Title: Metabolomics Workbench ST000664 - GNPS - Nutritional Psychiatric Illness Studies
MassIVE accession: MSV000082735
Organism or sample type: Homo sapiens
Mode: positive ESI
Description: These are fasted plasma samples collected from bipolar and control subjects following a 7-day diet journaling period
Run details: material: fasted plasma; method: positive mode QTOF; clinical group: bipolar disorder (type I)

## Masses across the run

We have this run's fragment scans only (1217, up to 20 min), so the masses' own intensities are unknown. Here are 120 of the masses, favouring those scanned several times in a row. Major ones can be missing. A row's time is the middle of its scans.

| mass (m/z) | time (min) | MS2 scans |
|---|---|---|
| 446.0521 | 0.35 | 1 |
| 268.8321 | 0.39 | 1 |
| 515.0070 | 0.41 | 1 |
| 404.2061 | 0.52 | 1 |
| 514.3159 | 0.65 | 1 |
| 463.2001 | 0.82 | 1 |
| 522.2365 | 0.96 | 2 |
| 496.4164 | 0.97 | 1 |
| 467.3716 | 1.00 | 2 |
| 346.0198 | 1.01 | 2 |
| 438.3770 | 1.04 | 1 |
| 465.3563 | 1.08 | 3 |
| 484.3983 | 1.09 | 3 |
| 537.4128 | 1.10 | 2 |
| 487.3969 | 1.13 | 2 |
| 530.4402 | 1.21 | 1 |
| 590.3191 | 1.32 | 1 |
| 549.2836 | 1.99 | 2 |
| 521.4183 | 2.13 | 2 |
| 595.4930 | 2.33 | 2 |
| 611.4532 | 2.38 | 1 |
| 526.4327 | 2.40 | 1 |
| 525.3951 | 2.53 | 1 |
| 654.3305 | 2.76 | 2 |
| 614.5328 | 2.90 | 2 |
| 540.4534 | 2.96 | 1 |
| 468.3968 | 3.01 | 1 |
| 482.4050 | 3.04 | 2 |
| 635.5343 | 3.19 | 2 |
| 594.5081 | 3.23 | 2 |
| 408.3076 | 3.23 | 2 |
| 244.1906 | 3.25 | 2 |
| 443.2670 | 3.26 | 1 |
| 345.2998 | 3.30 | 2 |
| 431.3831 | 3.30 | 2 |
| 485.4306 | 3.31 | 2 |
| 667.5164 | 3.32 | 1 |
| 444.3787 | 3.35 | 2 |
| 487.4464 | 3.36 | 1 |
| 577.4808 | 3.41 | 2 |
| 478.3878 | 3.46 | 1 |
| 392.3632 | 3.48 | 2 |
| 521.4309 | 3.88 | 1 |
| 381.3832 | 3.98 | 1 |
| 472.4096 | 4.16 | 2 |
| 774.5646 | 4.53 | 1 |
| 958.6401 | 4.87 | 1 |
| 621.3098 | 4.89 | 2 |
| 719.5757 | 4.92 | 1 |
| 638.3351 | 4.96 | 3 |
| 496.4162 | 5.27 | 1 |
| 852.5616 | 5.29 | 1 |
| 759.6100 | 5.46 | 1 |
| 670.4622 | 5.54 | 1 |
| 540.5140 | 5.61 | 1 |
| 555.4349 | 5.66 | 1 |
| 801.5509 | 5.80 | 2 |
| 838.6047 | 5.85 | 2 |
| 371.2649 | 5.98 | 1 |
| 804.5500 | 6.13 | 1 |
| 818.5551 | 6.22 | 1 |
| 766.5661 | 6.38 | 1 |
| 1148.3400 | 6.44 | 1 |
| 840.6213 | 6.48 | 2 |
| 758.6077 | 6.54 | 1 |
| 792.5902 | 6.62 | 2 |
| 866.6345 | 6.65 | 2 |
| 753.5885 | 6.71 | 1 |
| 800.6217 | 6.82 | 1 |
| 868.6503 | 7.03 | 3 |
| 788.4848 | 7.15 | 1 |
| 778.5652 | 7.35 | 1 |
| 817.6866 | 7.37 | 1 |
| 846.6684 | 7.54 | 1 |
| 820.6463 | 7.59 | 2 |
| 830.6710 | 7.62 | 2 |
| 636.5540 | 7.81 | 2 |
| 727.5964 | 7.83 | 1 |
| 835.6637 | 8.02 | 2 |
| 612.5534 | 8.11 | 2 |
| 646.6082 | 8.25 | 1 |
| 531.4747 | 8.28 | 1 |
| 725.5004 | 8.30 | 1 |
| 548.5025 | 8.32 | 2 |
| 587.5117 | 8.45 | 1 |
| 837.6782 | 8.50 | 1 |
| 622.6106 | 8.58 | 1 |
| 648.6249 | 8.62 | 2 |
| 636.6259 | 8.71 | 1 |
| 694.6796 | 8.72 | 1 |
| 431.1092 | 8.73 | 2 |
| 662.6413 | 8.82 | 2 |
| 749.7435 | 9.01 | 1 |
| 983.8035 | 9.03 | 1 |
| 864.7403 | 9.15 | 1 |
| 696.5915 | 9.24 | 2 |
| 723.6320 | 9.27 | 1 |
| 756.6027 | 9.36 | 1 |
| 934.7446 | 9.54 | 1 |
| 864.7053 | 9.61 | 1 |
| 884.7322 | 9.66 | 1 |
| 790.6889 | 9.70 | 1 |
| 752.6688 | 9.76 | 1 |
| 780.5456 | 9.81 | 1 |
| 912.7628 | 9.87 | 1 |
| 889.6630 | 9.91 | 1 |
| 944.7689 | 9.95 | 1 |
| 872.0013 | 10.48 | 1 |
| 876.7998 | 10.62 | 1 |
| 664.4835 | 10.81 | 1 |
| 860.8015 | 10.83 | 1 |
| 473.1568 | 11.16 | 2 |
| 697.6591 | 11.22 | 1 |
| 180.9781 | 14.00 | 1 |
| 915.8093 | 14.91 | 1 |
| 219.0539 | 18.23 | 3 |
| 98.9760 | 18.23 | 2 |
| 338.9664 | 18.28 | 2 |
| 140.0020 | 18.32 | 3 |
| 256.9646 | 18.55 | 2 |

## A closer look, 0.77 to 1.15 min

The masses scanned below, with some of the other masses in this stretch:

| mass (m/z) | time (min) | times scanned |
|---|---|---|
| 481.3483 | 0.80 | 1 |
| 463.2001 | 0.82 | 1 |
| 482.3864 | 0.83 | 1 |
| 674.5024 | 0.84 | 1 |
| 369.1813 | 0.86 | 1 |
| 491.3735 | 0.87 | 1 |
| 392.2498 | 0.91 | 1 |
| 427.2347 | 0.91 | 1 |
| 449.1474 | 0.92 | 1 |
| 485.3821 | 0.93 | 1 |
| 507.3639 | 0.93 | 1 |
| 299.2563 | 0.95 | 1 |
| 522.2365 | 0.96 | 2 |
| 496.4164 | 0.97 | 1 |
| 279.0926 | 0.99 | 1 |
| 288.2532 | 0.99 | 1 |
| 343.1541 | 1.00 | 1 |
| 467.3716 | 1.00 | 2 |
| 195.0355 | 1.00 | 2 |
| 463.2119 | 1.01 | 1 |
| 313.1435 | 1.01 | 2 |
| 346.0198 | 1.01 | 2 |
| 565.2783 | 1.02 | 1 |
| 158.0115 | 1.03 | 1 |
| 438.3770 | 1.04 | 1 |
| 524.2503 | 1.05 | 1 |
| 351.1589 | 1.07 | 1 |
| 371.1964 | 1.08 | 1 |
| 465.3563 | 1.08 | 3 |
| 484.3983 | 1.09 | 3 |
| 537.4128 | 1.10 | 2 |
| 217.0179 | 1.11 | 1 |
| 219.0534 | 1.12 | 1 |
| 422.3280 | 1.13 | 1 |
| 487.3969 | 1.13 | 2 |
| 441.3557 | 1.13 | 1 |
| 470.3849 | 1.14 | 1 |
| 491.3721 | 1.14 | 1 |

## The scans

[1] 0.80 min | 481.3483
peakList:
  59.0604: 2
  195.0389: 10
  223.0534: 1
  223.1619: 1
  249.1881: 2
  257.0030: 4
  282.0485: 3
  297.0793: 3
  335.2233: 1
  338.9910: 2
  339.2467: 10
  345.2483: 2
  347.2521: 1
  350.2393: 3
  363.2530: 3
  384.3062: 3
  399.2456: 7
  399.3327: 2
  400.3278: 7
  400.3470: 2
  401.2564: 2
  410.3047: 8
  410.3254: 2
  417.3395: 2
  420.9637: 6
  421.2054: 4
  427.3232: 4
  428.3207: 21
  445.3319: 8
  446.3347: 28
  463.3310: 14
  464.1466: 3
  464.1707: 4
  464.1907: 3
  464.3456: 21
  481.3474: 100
Precursor loses 2 H2O to 445.3319. By mass alone: 59.0604 C2H7N2+.

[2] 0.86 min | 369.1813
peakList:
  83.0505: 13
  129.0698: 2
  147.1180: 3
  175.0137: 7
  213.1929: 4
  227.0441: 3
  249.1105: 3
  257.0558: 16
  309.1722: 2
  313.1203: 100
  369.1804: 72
Best ion formula, uncertain: C21H25N2O4+.
Fragment ions:
  m/z 369.1804 precursor
  m/z 313.1203 C17H17N2O4+ (loss of C4H8)
  m/z 257.0558 C13H9N2O4+ (loss of C8H16)
  m/z 83.0505 C5H7O+

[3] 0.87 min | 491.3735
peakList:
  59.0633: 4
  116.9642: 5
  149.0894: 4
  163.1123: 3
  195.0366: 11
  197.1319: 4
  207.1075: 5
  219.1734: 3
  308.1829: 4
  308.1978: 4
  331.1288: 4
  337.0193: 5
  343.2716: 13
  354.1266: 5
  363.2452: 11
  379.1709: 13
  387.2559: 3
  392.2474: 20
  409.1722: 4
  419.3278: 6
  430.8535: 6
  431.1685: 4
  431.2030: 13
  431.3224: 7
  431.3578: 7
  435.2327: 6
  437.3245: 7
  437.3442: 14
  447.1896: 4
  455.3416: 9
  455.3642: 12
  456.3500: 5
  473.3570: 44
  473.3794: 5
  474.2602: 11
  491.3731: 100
Best ion formula, uncertain: C30H51O5+. A better scan would help confirm this.

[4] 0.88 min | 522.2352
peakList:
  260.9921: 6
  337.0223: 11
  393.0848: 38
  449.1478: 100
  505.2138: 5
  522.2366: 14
Tentative formulas, best first: C23H40NO10S+, score 0.25.

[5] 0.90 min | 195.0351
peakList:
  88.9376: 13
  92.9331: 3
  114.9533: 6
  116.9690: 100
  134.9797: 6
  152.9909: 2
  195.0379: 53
Likely inorganic or metal-containing ion.

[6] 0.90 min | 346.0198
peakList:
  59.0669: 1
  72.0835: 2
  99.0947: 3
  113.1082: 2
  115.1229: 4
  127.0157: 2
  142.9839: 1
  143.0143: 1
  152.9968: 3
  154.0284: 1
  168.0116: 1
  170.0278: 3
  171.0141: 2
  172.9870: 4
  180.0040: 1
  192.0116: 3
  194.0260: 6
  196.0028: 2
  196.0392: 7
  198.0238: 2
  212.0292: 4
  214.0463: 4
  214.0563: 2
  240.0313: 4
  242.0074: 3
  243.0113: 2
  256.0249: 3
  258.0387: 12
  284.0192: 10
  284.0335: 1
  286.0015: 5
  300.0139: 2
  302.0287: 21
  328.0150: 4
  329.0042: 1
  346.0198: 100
Likely metal adduct ion.

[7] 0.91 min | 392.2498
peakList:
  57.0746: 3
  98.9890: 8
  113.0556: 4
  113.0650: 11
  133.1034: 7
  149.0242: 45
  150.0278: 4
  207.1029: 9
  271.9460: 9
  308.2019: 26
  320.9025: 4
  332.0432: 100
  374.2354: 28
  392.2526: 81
Ion formula C21H34N3O4+; adduct and structure open. A better scan would help confirm this.

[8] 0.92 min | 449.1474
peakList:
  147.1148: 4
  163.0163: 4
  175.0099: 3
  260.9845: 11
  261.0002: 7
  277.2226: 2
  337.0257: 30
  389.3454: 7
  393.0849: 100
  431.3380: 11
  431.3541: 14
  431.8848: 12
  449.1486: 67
Tentative formulas, best first: C20H25N4O6S+, score 0.11. Precursor loses C4H8 to 393.0849.

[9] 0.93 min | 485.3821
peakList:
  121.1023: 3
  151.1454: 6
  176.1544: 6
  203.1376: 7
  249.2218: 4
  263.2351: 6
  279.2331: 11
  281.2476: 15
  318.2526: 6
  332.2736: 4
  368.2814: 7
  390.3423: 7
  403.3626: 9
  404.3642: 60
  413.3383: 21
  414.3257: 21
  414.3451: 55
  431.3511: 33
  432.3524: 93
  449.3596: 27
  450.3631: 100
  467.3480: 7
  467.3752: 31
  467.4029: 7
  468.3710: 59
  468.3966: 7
Precursor loses H2O to 467.3752, 3 H2O to 431.3511.

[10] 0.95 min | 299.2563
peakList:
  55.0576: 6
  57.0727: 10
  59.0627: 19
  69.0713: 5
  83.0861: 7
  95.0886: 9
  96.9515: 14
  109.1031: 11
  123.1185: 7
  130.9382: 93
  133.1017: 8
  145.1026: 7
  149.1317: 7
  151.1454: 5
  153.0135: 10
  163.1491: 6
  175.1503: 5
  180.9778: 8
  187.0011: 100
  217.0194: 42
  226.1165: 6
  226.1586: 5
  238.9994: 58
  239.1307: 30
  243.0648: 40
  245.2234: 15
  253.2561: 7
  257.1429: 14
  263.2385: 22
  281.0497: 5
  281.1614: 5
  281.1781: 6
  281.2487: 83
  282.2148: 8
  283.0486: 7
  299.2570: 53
Best ion formula, uncertain: C18H35O3+. Much of the strong signal is not assigned to this ion.

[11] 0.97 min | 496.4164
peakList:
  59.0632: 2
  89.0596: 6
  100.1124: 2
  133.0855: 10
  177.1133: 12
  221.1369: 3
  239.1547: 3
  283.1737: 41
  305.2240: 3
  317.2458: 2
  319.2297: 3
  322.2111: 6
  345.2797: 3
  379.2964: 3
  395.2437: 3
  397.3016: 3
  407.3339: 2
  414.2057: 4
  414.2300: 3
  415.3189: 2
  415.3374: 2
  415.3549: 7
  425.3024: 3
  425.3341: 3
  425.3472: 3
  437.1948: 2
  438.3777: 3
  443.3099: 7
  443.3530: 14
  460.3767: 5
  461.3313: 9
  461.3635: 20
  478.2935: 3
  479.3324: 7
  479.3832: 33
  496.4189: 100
Best ion formula, uncertain: C26H58NO7+. The call may need more than this one scan.

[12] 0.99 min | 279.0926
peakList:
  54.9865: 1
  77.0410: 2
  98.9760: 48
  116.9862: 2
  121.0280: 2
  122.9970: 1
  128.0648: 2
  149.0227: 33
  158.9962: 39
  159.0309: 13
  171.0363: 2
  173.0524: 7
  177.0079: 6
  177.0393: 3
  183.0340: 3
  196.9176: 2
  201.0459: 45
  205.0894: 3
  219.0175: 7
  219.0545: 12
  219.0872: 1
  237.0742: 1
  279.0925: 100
Ion formula C18H16OP+; adduct and structure open.

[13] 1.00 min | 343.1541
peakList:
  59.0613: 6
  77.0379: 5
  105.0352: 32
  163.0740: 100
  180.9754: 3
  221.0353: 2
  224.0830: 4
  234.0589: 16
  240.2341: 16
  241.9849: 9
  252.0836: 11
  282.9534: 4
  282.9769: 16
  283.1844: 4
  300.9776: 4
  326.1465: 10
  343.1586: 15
Ion formula C20H23O5+; adduct and structure open. A better scan would help confirm this.

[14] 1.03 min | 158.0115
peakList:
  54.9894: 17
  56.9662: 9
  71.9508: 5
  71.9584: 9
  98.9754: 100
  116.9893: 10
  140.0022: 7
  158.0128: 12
Likely inorganic or metal-containing ion.

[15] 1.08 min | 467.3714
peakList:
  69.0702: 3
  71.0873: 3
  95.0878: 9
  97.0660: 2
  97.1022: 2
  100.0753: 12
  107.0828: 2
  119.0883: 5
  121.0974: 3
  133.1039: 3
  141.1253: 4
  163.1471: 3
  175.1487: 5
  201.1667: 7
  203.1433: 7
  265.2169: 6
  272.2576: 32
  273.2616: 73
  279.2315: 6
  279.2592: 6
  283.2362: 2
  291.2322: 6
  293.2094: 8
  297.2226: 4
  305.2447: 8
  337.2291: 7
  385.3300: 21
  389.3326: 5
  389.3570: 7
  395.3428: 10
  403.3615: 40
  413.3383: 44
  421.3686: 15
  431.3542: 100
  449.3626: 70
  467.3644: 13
Best ion formula, uncertain: C28H51O5+. A better scan would help confirm this.
Fragment ions:
  m/z 449.3626 C28H49O4+ (loss of H2O)
  m/z 431.3542 C28H47O3+ (loss of 2 H2O)
  m/z 421.3686 C27H49O3+ (loss of CH2O2)
  m/z 385.3300 C23H45O4+ (loss of C5H6O)
  m/z 293.2094 C18H29O3+ (loss of C10H22O2)
  m/z 291.2322 C19H31O2+ (loss of C9H20O3)
  m/z 279.2315 C18H31O2+ (loss of C10H20O3)
  m/z 265.2169 C17H29O2+
  m/z 203.1433 C14H19O+
  m/z 175.1487 C13H19+

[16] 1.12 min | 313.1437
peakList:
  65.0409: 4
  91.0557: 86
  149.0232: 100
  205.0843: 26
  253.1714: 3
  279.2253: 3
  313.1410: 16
[M+H]+ of C19H20O4; probably Benzyl butyl phthalate, CCCCOC(=O)c1ccccc1C(=O)OCc1ccccc1 or a near isomer.
Chance of each structure for C19H20O4 [M+H]+:
  Benzyl butyl phthalate, CCCCOC(=O)c1ccccc1C(=O)OCc1ccccc1 45%
  something else 55%
Fragment ions:
  m/z 313.1410 precursor
  m/z 149.0232 C8H5O3+ (loss of C11H16O)
  m/z 91.0557 C7H7+

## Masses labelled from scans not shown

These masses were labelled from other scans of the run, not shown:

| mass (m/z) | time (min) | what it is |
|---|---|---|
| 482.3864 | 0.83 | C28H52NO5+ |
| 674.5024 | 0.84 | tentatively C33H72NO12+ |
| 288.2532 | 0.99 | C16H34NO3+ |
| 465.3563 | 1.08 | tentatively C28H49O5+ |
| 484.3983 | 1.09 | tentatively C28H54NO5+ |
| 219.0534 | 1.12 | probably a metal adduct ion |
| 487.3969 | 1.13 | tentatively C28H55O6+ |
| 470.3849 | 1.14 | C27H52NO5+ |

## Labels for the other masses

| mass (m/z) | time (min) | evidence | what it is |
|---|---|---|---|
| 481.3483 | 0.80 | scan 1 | unknown |
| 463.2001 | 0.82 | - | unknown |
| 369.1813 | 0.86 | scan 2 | tentatively C21H25N2O4+ |
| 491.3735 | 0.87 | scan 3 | tentatively C30H51O5+ |
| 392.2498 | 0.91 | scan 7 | probably C21H34N3O4+ |
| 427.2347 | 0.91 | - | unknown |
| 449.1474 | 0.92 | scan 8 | unknown |
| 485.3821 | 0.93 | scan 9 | unknown |
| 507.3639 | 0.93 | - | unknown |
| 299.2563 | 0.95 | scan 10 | tentatively C18H35O3+ (the spectrum may be mixed) |
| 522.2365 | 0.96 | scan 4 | unknown |
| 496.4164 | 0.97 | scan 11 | tentatively C26H58NO7+ |
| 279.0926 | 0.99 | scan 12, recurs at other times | probably C18H16OP+ (perhaps background, or a peak's tail) |
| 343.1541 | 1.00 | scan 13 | probably C20H23O5+ |
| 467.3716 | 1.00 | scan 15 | tentatively C28H51O5+ |
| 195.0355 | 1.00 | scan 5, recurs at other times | probably an inorganic or metal-containing ion (perhaps background, or a peak's tail) |
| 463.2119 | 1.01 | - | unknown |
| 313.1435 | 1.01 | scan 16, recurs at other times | likely Benzyl butyl phthalate or an isomer, C19H20O4 [M+H]+, usually a lab contaminant (perhaps background, or a peak's tail) |
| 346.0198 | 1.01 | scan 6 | probably a metal adduct ion |
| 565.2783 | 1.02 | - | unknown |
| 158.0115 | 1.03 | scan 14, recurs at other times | probably an inorganic or metal-containing ion (perhaps background, or a peak's tail) |
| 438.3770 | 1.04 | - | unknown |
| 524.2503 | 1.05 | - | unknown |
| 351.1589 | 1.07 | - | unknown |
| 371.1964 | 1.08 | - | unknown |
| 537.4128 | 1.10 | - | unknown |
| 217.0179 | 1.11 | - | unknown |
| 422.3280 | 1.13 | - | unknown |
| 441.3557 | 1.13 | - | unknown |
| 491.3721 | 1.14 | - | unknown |